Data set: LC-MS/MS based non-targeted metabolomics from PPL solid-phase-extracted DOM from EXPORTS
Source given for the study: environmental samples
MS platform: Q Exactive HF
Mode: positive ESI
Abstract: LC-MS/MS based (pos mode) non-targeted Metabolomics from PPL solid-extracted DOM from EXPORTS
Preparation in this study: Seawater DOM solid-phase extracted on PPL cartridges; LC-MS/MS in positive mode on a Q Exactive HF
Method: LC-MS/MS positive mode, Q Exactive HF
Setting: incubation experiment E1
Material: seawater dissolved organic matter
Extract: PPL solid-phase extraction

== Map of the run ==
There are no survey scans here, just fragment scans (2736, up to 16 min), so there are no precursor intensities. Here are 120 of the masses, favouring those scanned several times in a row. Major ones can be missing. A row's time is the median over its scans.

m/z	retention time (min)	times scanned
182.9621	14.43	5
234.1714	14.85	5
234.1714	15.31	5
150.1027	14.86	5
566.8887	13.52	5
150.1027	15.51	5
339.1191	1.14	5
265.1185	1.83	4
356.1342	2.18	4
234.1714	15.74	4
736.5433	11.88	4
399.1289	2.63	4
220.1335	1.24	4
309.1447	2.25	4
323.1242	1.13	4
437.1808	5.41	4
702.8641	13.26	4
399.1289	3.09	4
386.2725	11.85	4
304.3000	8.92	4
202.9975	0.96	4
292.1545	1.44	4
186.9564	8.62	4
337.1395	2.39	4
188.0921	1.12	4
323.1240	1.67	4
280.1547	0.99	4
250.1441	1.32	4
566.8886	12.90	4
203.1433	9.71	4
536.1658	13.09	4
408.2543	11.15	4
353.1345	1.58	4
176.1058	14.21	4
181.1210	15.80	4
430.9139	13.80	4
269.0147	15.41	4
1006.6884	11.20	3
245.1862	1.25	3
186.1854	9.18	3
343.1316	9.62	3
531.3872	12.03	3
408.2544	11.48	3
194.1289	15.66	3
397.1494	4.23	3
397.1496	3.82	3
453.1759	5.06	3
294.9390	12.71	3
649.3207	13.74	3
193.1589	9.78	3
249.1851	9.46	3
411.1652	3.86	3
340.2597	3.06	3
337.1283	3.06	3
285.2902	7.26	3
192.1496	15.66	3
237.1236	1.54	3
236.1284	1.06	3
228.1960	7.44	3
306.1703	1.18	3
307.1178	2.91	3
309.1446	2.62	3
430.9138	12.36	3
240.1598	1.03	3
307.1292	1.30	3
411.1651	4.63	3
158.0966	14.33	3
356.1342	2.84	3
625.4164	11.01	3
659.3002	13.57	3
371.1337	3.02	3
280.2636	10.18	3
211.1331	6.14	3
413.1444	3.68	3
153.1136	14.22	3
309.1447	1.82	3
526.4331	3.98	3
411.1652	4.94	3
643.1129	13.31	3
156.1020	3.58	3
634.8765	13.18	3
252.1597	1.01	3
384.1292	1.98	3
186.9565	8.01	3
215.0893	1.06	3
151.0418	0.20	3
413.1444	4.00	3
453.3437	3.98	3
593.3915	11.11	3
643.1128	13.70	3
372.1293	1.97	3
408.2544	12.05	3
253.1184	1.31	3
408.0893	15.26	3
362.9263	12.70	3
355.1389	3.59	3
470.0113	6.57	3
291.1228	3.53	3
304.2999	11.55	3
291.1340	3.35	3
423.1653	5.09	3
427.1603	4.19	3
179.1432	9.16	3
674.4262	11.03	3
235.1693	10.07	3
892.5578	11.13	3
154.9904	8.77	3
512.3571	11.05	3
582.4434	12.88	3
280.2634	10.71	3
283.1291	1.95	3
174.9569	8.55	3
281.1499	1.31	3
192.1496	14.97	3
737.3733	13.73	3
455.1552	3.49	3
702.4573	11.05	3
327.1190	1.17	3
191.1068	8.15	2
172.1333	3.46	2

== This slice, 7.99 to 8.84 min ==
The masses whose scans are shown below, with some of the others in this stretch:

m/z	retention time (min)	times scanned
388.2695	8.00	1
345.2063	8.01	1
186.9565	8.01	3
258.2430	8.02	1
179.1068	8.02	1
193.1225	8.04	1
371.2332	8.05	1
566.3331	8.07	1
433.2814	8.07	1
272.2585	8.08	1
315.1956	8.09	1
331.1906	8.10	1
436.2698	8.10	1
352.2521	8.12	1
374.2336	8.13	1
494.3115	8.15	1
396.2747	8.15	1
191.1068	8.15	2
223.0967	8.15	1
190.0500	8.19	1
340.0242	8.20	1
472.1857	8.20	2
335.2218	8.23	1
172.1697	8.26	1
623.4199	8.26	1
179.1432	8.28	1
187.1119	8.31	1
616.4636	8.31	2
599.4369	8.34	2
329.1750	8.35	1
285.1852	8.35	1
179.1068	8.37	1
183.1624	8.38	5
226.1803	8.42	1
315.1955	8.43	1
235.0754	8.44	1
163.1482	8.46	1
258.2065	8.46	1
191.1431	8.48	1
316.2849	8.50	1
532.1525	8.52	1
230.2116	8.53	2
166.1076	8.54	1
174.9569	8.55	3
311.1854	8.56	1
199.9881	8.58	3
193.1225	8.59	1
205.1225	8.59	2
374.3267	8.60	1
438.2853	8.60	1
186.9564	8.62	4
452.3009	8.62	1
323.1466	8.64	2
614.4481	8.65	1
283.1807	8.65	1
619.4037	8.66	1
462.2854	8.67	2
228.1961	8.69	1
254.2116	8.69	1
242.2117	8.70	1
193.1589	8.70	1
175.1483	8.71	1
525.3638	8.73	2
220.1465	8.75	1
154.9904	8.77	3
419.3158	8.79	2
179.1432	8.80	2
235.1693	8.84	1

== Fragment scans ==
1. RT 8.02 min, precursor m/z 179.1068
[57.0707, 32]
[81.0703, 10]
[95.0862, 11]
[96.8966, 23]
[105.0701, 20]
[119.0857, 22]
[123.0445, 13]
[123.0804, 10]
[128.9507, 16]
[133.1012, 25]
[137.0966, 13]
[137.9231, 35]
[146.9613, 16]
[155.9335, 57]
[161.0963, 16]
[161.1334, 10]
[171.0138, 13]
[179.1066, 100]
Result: C11H15O2+; most likely C11H14O2 as [M+H]+. No structure assigned.
Annotated peaks:
  179.1066: precursor
  161.0963: C11H13O+ (H2O lost)
  137.0966: C9H13O+ (C2H2O lost)
  133.1012: C10H13+ (CH2O2 lost)
  123.0804: C8H11O+ (C3H4O lost)
  123.0445: C7H7O2+ (C4H8 lost)
  119.0857: C9H11+ (C2H4O2 lost)
  105.0701: C8H9+ (C3H6O2 lost)
  95.0862: C7H11+ (C4H4O2 lost)
  81.0703: C6H9+ (C5H6O2 lost)
  57.0707: C4H9+

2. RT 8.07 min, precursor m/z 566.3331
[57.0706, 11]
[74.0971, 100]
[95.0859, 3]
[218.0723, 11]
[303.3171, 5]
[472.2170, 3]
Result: Fragments with one fitting formula: 74.0971 C4H12N+, 57.0706 C4H9+.

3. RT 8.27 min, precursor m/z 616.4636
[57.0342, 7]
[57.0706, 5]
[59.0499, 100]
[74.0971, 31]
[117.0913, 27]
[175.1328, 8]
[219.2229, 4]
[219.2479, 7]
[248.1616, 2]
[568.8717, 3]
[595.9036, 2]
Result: Composition C30H66NO11+; not identified further. Likely class: Organooxygen compounds.
Annotated peaks:
  175.1328: C9H19O3+
  117.0913: C6H13O2+
  59.0499: C3H7O+
  57.0706: C4H9+
  57.0342: C3H5O+

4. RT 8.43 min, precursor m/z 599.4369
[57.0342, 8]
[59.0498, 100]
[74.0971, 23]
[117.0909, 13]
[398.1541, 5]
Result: Likely PPG (10), CC(O)COC(C)COC(C)COC(C)COC(C)COC(C)COC(C)COC(C)COC(C)COC(C)CO or a close isomer (C30H62O11, [M+H]+). Likely class: Organooxygen compounds.
Annotated peaks:
  117.0909: C6H13O2+
  59.0498: C3H7O+
  57.0342: C3H5O+
Candidates for C30H62O11 [M+H]+, with the chance of each:
  PPG (10), CC(O)COC(C)COC(C)COC(C)COC(C)COC(C)COC(C)COC(C)COC(C)COC(C)CO, p=0.45
  CC(O)COC(C)COC(C)COC(C)COC(C)COCC(C)OCC(C)OCC(C)OCC(C)OCC(C)O, p=0.11
  other, p=0.44

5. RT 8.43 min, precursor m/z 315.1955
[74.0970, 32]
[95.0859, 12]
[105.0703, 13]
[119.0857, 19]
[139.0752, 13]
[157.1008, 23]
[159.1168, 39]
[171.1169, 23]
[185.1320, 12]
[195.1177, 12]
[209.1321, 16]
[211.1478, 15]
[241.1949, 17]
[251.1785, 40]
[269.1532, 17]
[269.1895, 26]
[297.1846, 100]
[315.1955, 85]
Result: Composition C20H27O3+; not identified further.

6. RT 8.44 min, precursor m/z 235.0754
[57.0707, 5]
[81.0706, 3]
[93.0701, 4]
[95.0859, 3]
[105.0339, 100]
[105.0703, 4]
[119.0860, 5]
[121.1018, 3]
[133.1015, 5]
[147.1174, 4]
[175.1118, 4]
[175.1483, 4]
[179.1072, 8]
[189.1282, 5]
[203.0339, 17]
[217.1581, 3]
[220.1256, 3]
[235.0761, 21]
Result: Ion formula probably C16H11O2+. A better scan would help confirm this.
Annotated peaks:
  235.0761: precursor
  105.0339: C7H5O+

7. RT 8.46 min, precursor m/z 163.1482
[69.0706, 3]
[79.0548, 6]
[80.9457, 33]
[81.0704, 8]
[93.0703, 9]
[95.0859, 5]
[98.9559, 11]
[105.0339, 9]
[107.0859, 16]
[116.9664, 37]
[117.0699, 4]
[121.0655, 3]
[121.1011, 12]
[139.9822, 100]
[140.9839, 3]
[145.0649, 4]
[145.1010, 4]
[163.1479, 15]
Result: Ion formula probably C12H19+. Another ion of the same compound would help confirm this. Some main peaks are unassigned, so the spectrum may be mixed.

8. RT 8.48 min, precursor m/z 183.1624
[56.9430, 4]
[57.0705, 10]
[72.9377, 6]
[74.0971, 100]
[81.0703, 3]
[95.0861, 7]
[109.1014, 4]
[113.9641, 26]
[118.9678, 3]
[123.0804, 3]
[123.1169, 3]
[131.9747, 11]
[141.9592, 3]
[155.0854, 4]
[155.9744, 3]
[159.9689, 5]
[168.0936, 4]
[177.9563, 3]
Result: Fragments with one fitting formula: 74.0971 C4H12N+.

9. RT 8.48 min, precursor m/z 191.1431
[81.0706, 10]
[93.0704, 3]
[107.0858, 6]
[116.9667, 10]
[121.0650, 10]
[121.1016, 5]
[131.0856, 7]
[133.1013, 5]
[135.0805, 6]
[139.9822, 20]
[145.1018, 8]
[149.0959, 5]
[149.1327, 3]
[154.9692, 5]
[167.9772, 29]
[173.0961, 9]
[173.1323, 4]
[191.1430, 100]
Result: Composition C13H19O+; not identified further.
Annotated peaks:
  191.1430: precursor
  173.1323: C13H17+ (H2O lost)
  149.1327: C11H17+ (C2H2O lost)
  149.0959: C10H13O+ (C3H6 lost)
  145.1018: C11H13+ (C2H6O lost)
  135.0805: C9H11O+ (C4H8 lost)
  133.1013: C10H13+ (C3H6O lost)
  131.0856: C10H11+ (C3H8O lost)
  121.1016: C9H13+ (C4H6O lost)
  121.0650: C8H9O+ (C5H10 lost)
  107.0858: C8H11+ (C5H8O lost)
  93.0704: C7H9+ (C6H10O lost)
  81.0706: C6H9+

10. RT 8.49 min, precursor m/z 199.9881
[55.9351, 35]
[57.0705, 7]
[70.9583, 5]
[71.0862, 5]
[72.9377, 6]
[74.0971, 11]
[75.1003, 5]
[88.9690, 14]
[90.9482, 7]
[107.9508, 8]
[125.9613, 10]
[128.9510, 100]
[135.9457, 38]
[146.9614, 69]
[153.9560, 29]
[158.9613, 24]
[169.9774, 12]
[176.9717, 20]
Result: Likely inorganic or metal-containing ion.

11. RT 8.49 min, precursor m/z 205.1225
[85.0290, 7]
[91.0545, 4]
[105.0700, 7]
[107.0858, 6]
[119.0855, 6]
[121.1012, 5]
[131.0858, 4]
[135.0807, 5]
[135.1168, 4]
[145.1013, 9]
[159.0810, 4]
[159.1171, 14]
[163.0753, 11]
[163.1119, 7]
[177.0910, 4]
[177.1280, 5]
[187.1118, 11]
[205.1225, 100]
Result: Composition C13H17O2+; not identified further.
Annotated peaks:
  205.1225: precursor
  187.1118: C13H15O+ (H2O lost)
  177.1280: C12H17O+ (CO lost)
  177.0910: C11H13O2+ (C2H4 lost)
  163.1119: C11H15O+ (C2H2O lost)
  163.0753: C10H11O2+ (C3H6 lost)
  159.1171: C12H15+ (CH2O2 lost)
  159.0810: C11H11O+ (C2H6O lost)
  145.1013: C11H13+ (C2H4O2 lost)
  135.1168: C10H15+ (C3H2O2 lost)
  135.0807: C9H11O+ (C4H6O lost)
  131.0858: C10H11+ (C3H6O2 lost)
  121.1012: C9H13+ (C4H4O2 lost)
  119.0855: C9H11+ (C4H6O2 lost)
  107.0858: C8H11+ (C5H6O2 lost)
  105.0700: C8H9+
  91.0545: C7H7+
  85.0290: C4H5O2+

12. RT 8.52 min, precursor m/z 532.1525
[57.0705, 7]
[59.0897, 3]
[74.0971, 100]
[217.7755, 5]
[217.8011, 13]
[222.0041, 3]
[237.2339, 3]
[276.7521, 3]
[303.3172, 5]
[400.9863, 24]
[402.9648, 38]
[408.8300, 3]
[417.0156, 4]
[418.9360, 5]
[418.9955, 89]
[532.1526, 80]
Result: Fragments with one fitting formula: 74.0971 C4H12N+, 57.0705 C4H9+.

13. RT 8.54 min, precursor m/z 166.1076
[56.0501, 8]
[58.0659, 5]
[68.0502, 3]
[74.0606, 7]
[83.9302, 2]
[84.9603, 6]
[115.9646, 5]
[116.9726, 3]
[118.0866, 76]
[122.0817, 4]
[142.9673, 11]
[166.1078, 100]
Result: Composition C6H16NO4+; not identified further.
Annotated peaks:
  166.1078: precursor
  122.0817: C4H12NO3+ (C2H4O lost)
  118.0866: C5H12NO2+ (CH4O2 lost)
  74.0606: C3H8NO+ (C3H8O3 lost)
  68.0502: C4H6N+
  58.0659: C3H8N+
  56.0501: C3H6N+
Candidates for C6H15NO4 [M+H]+, with the chance of each:
  2-hydroxy-N,N-bis(2-hydroxyethyl)ethanamine oxide, [O-][N+](CCO)(CCO)CCO, p=0.48
  other, p=0.52

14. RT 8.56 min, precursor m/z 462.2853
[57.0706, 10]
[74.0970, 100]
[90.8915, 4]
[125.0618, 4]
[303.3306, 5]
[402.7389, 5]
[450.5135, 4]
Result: Ion formula probably C26H40NO6+. Another ion of the same compound would help confirm this.
Annotated peaks:
  74.0970: C4H12N+
  57.0706: C4H9+

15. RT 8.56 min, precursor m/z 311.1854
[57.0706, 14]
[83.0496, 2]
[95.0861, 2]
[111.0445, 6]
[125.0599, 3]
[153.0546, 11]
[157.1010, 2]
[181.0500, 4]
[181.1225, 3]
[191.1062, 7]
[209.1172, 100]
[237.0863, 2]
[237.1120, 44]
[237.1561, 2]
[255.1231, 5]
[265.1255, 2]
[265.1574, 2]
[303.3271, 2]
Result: C17H27O5+; most likely C17H26O5 as [M+H]+. No structure assigned.
Annotated peaks:
  255.1231: C13H19O5+ (C4H8 lost)
  237.1120: C13H17O4+ (C4H10O lost)
  209.1172: C12H17O3+
  153.0546: C8H9O3+
  111.0445: C6H7O2+
  57.0706: C4H9+

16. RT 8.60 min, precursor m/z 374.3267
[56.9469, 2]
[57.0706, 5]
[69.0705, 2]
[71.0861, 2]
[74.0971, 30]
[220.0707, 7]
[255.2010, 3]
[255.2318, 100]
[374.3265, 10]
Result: Ion formula probably C21H44NO4+.
Annotated peaks:
  374.3265: precursor
  255.2318: C16H31O2+
  74.0971: C4H12N+
  57.0706: C4H9+
Candidates for C21H44NO4 [M]+, with the chance of each:
  bis(2-hydroxyethyl)-methyl-(2-tetradecanoyloxyethyl)azanium, CCCCCCCCCCCCCC(=O)OCC[N+](C)(CCO)CCO, p=0.21
  other, p=0.79

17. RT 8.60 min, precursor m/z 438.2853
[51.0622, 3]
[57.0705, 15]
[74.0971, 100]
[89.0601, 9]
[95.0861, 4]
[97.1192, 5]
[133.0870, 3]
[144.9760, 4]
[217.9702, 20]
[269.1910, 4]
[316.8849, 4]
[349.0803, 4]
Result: Ion formula probably C24H40NO6+. A better scan would help confirm this.
Annotated peaks:
  95.0861: C7H11+
  74.0971: C4H12N+
  57.0705: C4H9+

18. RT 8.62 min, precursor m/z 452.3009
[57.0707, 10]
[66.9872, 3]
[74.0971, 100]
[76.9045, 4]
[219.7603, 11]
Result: Ion formula probably C25H42NO6+.
Annotated peaks:
  74.0971: C4H12N+
  57.0707: C4H9+

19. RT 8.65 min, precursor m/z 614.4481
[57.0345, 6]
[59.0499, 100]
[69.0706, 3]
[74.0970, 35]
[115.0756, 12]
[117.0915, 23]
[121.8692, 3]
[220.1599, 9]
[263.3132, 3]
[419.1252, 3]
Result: Ion formula probably C30H64NO11+. Likely class: Organooxygen compounds.
Annotated peaks:
  117.0915: C6H13O2+
  115.0756: C6H11O2+
  59.0499: C3H7O+
  57.0345: C3H5O+

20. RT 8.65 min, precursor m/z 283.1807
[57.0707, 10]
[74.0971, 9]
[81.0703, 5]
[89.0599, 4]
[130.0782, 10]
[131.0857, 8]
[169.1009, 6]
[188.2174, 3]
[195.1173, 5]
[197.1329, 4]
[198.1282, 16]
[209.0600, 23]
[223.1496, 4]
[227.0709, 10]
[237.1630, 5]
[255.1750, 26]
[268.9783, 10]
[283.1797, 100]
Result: Fragments with one fitting formula: 131.0857 C10H11+, 81.0703 C6H9+, 74.0971 C4H12N+.

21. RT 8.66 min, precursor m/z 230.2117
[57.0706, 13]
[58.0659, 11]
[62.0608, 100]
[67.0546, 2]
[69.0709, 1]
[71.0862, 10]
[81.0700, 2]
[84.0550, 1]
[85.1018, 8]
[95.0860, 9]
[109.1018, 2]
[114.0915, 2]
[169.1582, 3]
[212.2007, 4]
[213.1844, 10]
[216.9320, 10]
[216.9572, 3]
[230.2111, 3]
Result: Tentatively N-(2-hydroxyethyl)undecanamide, CCCCCCCCCCC(=O)NCCO or a related isomer (C13H27NO2, [M+H]+). Likely class: Organonitrogen compounds.
Annotated peaks:
  230.2111: precursor
  212.2007: C13H26NO+ (H2O lost)
  95.0860: C7H11+
  85.1018: C6H13+
  71.0862: C5H11+
  62.0608: C2H8NO+
  58.0659: C3H8N+
  57.0706: C4H9+

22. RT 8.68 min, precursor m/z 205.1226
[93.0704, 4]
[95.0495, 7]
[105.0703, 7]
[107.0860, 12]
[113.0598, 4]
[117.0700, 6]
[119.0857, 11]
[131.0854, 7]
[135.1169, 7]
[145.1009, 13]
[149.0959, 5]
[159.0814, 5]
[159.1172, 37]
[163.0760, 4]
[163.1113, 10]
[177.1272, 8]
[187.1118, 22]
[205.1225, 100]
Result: Composition C13H17O2+; not identified further.
Annotated peaks:
  205.1225: precursor
  187.1118: C13H15O+ (H2O lost)
  177.1272: C12H17O+ (CO lost)
  163.1113: C11H15O+ (C2H2O lost)
  163.0760: C10H11O2+ (C3H6 lost)
  159.1172: C12H15+ (CH2O2 lost)
  159.0814: C11H11O+ (C2H6O lost)
  149.0959: C10H13O+ (C3H4O lost)
  145.1009: C11H13+ (C2H4O2 lost)
  135.1169: C10H15+ (C3H2O2 lost)
  131.0854: C10H11+ (C3H6O2 lost)
  119.0857: C9H11+ (C4H6O2 lost)
  117.0700: C9H9+ (C4H8O2 lost)
  113.0598: C6H9O2+ (C7H8 lost)
  107.0860: C8H11+ (C5H6O2 lost)
  105.0703: C8H9+
  95.0495: C6H7O+
  93.0704: C7H9+

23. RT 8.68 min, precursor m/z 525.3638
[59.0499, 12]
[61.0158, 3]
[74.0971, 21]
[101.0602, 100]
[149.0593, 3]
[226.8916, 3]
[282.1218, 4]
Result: Ion formula probably C26H53O10+. A better scan would help confirm this.
Annotated peaks:
  101.0602: C5H9O2+
  59.0499: C3H7O+

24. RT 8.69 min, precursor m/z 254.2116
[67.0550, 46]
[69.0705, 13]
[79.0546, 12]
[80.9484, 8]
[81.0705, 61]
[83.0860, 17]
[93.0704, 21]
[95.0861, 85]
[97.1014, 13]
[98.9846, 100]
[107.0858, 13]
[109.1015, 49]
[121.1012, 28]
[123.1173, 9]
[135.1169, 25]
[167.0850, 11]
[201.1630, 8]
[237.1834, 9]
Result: Composition C15H28NO2+; not identified further.
Annotated peaks:
  135.1169: C10H15+
  123.1173: C9H15+
  121.1012: C9H13+
  109.1015: C8H13+
  107.0858: C8H11+
  97.1014: C7H13+
  95.0861: C7H11+
  93.0704: C7H9+
  83.0860: C6H11+
  81.0705: C6H9+
  79.0546: C6H7+
  69.0705: C5H9+
  67.0550: C5H7+

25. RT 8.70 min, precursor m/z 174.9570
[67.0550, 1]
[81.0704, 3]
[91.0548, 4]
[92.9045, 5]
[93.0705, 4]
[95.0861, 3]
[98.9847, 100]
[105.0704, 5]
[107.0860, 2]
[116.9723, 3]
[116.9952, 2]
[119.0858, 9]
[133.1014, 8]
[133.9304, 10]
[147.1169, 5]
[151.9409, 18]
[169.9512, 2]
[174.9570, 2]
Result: Likely inorganic or metal-containing ion.

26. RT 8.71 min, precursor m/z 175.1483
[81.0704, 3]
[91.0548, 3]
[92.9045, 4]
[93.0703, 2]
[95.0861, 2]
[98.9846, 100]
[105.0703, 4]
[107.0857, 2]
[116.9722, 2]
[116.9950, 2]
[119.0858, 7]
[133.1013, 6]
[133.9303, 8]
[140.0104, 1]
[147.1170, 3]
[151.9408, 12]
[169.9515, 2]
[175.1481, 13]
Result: Composition C13H19+; not identified further. A better scan would help confirm this. Some main peaks are unassigned, so the spectrum may be mixed.

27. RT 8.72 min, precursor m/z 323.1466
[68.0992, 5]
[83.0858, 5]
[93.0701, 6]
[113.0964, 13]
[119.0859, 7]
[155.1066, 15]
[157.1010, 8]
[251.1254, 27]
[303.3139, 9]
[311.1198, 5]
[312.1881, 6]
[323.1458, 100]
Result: Ion formula probably C15H24NaO6+.
Annotated peaks:
  323.1458: precursor
  251.1254: C12H20NaO4+ (C3H4O2 lost)
  157.1010: C12H13+
  155.1066: C9H15O2+
  119.0859: C9H11+
  113.0964: C7H13O+
  93.0701: C7H9+
  83.0858: C6H11+
Candidates for C15H24O6 [M+Na]+, with the chance of each:
  2-[2-(2-prop-2-enoyloxypropoxy)propoxy]propyl prop-2-enoate, C=CC(=O)OCC(C)OCC(C)OCC(C)OC(=O)C=C, p=0.11
  C=CC(=O)OC(C)COCC(C)OCC(C)OC(=O)C=C, p=0.03
  other, p=0.86

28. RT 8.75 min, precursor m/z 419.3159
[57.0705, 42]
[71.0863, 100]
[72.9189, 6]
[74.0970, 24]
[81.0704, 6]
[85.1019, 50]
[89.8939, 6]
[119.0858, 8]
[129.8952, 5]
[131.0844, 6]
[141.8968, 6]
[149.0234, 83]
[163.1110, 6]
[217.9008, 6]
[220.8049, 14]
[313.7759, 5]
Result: C26H43O4+; most likely C26H42O4 as [M+H]+. No structure assigned. Likely class: Benzene and substituted derivatives.
Annotated peaks:
  149.0234: C8H5O3+
  119.0858: C9H11+
  85.1019: C6H13+
  81.0704: C6H9+
  71.0863: C5H11+
  57.0705: C4H9+

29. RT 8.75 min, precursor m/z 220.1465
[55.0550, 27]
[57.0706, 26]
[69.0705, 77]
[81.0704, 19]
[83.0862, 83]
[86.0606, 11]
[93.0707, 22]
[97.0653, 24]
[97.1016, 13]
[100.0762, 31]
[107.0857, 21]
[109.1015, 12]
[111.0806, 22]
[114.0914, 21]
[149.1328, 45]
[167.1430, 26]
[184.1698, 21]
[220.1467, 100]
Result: Tentatively 11-chloroundecanamide, NC(=O)CCCCCCCCCCCl or a related isomer (C11H22ClNO, [M+H]+). A better scan would help confirm this.
Annotated peaks:
  220.1467: precursor
  184.1698: C11H22NO+ (HCl lost)
  114.0914: C6H12NO+
  111.0806: C7H11O+
  109.1015: C8H13+
  107.0857: C8H11+
  100.0762: C5H10NO+
  97.1016: C7H13+
  97.0653: C6H9O+
  93.0707: C7H9+
  86.0606: C4H8NO+
  83.0862: C6H11+
  81.0704: C6H9+
  69.0705: C5H9+
  57.0706: C4H9+
  55.0550: C4H7+

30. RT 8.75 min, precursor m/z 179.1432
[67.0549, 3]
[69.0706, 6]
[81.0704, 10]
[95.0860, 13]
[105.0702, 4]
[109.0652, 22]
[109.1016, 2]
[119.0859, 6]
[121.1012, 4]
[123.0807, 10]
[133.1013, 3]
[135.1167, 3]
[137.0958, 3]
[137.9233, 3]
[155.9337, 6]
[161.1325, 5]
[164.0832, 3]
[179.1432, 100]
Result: C12H19O+; most likely C12H18O as [M+H]+. No structure assigned.
Annotated peaks:
  179.1432: precursor
  161.1325: C12H17+ (H2O lost)
  137.0958: C9H13O+ (C3H6 lost)
  135.1167: C10H15+ (C2H4O lost)
  133.1013: C10H13+ (C2H6O lost)
  123.0807: C8H11O+ (C4H8 lost)
  121.1012: C9H13+ (C3H6O lost)
  119.0859: C9H11+ (C3H8O lost)
  109.1016: C8H13+ (C4H6O lost)
  109.0652: C7H9O+ (C5H10 lost)
  105.0702: C8H9+ (C4H10O lost)
  95.0860: C7H11+ (C5H8O lost)
  81.0704: C6H9+ (C6H10O lost)
  69.0706: C5H9+
  67.0549: C5H7+

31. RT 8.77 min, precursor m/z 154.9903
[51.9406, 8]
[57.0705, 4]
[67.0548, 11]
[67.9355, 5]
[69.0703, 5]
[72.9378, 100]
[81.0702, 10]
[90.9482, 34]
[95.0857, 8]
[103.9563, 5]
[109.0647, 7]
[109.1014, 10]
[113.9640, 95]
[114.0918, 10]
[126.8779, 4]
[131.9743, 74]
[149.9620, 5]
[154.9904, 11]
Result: Likely inorganic or metal-containing ion.

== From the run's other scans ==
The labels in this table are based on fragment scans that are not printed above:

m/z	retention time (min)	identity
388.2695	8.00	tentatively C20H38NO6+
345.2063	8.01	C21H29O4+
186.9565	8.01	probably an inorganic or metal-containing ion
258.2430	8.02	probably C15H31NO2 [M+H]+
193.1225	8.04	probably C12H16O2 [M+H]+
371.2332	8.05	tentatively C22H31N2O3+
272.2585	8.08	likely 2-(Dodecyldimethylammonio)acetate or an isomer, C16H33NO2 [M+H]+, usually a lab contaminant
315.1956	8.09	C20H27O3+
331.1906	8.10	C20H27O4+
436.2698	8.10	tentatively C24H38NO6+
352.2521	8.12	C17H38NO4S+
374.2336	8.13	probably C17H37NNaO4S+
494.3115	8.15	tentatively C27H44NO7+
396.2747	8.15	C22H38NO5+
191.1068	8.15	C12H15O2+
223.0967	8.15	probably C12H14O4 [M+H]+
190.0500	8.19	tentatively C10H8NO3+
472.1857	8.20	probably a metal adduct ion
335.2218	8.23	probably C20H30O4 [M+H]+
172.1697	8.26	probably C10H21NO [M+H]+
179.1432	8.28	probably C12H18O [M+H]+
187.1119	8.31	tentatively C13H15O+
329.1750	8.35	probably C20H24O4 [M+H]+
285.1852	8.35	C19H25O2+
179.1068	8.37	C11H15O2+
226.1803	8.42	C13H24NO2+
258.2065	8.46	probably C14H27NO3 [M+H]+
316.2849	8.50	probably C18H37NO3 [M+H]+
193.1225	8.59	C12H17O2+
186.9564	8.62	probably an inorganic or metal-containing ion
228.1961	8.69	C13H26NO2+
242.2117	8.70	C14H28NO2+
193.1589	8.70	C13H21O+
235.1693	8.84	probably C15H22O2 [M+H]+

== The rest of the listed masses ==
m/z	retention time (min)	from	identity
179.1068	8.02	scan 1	probably C11H14O2 [M+H]+
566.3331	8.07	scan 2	unassigned
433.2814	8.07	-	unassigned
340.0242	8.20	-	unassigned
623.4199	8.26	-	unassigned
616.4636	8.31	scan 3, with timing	probably [M+NH4]+ of the molecule that gives 599.4369 (likely PPG (10) or an isomer), usually a lab contaminant
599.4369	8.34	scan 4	likely PPG (10) or an isomer, C30H62O11 [M+H]+, usually a lab contaminant
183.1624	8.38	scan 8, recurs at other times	unassigned (perhaps background, or a peak's tail)
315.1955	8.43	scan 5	probably C20H27O3+
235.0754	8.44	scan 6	tentatively C16H11O2+
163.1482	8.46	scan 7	tentatively C12H19+ (the spectrum may be mixed)
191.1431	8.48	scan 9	C13H19O+
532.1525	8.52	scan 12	unassigned
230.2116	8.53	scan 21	tentatively N-(2-hydroxyethyl)undecanamide or an isomer, C13H27NO2 [M+H]+
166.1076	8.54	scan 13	C6H16NO4+
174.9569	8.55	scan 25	probably an inorganic or metal-containing ion
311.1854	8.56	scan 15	probably C17H26O5 [M+H]+
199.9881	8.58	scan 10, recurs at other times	probably an inorganic or metal-containing ion (perhaps background, or a peak's tail)
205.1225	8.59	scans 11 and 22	C13H17O2+
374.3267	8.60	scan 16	tentatively C21H44NO4+
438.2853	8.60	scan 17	tentatively C24H40NO6+
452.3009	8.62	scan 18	tentatively C25H42NO6+
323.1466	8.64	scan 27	tentatively C15H24NaO6+
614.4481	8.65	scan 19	tentatively C30H64NO11+
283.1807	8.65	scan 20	unassigned
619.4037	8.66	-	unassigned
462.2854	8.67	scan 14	tentatively C26H40NO6+
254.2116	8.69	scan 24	C15H28NO2+
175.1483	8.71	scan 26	probably C13H19+ (the spectrum may be mixed)
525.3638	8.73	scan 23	tentatively C26H53O10+
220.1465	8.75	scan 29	tentatively 11-chloroundecanamide or an isomer, C11H22ClNO [M+H]+, usually a lab contaminant
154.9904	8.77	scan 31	probably an inorganic or metal-containing ion
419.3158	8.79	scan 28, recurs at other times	probably C26H42O4 [M+H]+ (perhaps background, or a peak's tail)
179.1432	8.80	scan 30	probably C12H18O [M+H]+

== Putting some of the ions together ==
- At 8.34 min, 2 masses probably come from one molecule, likely PPG (10) or an isomer (C30H62O11), usually a lab contaminant: 599.4369 [M+H]+ and 616.4636 [M+NH4]+.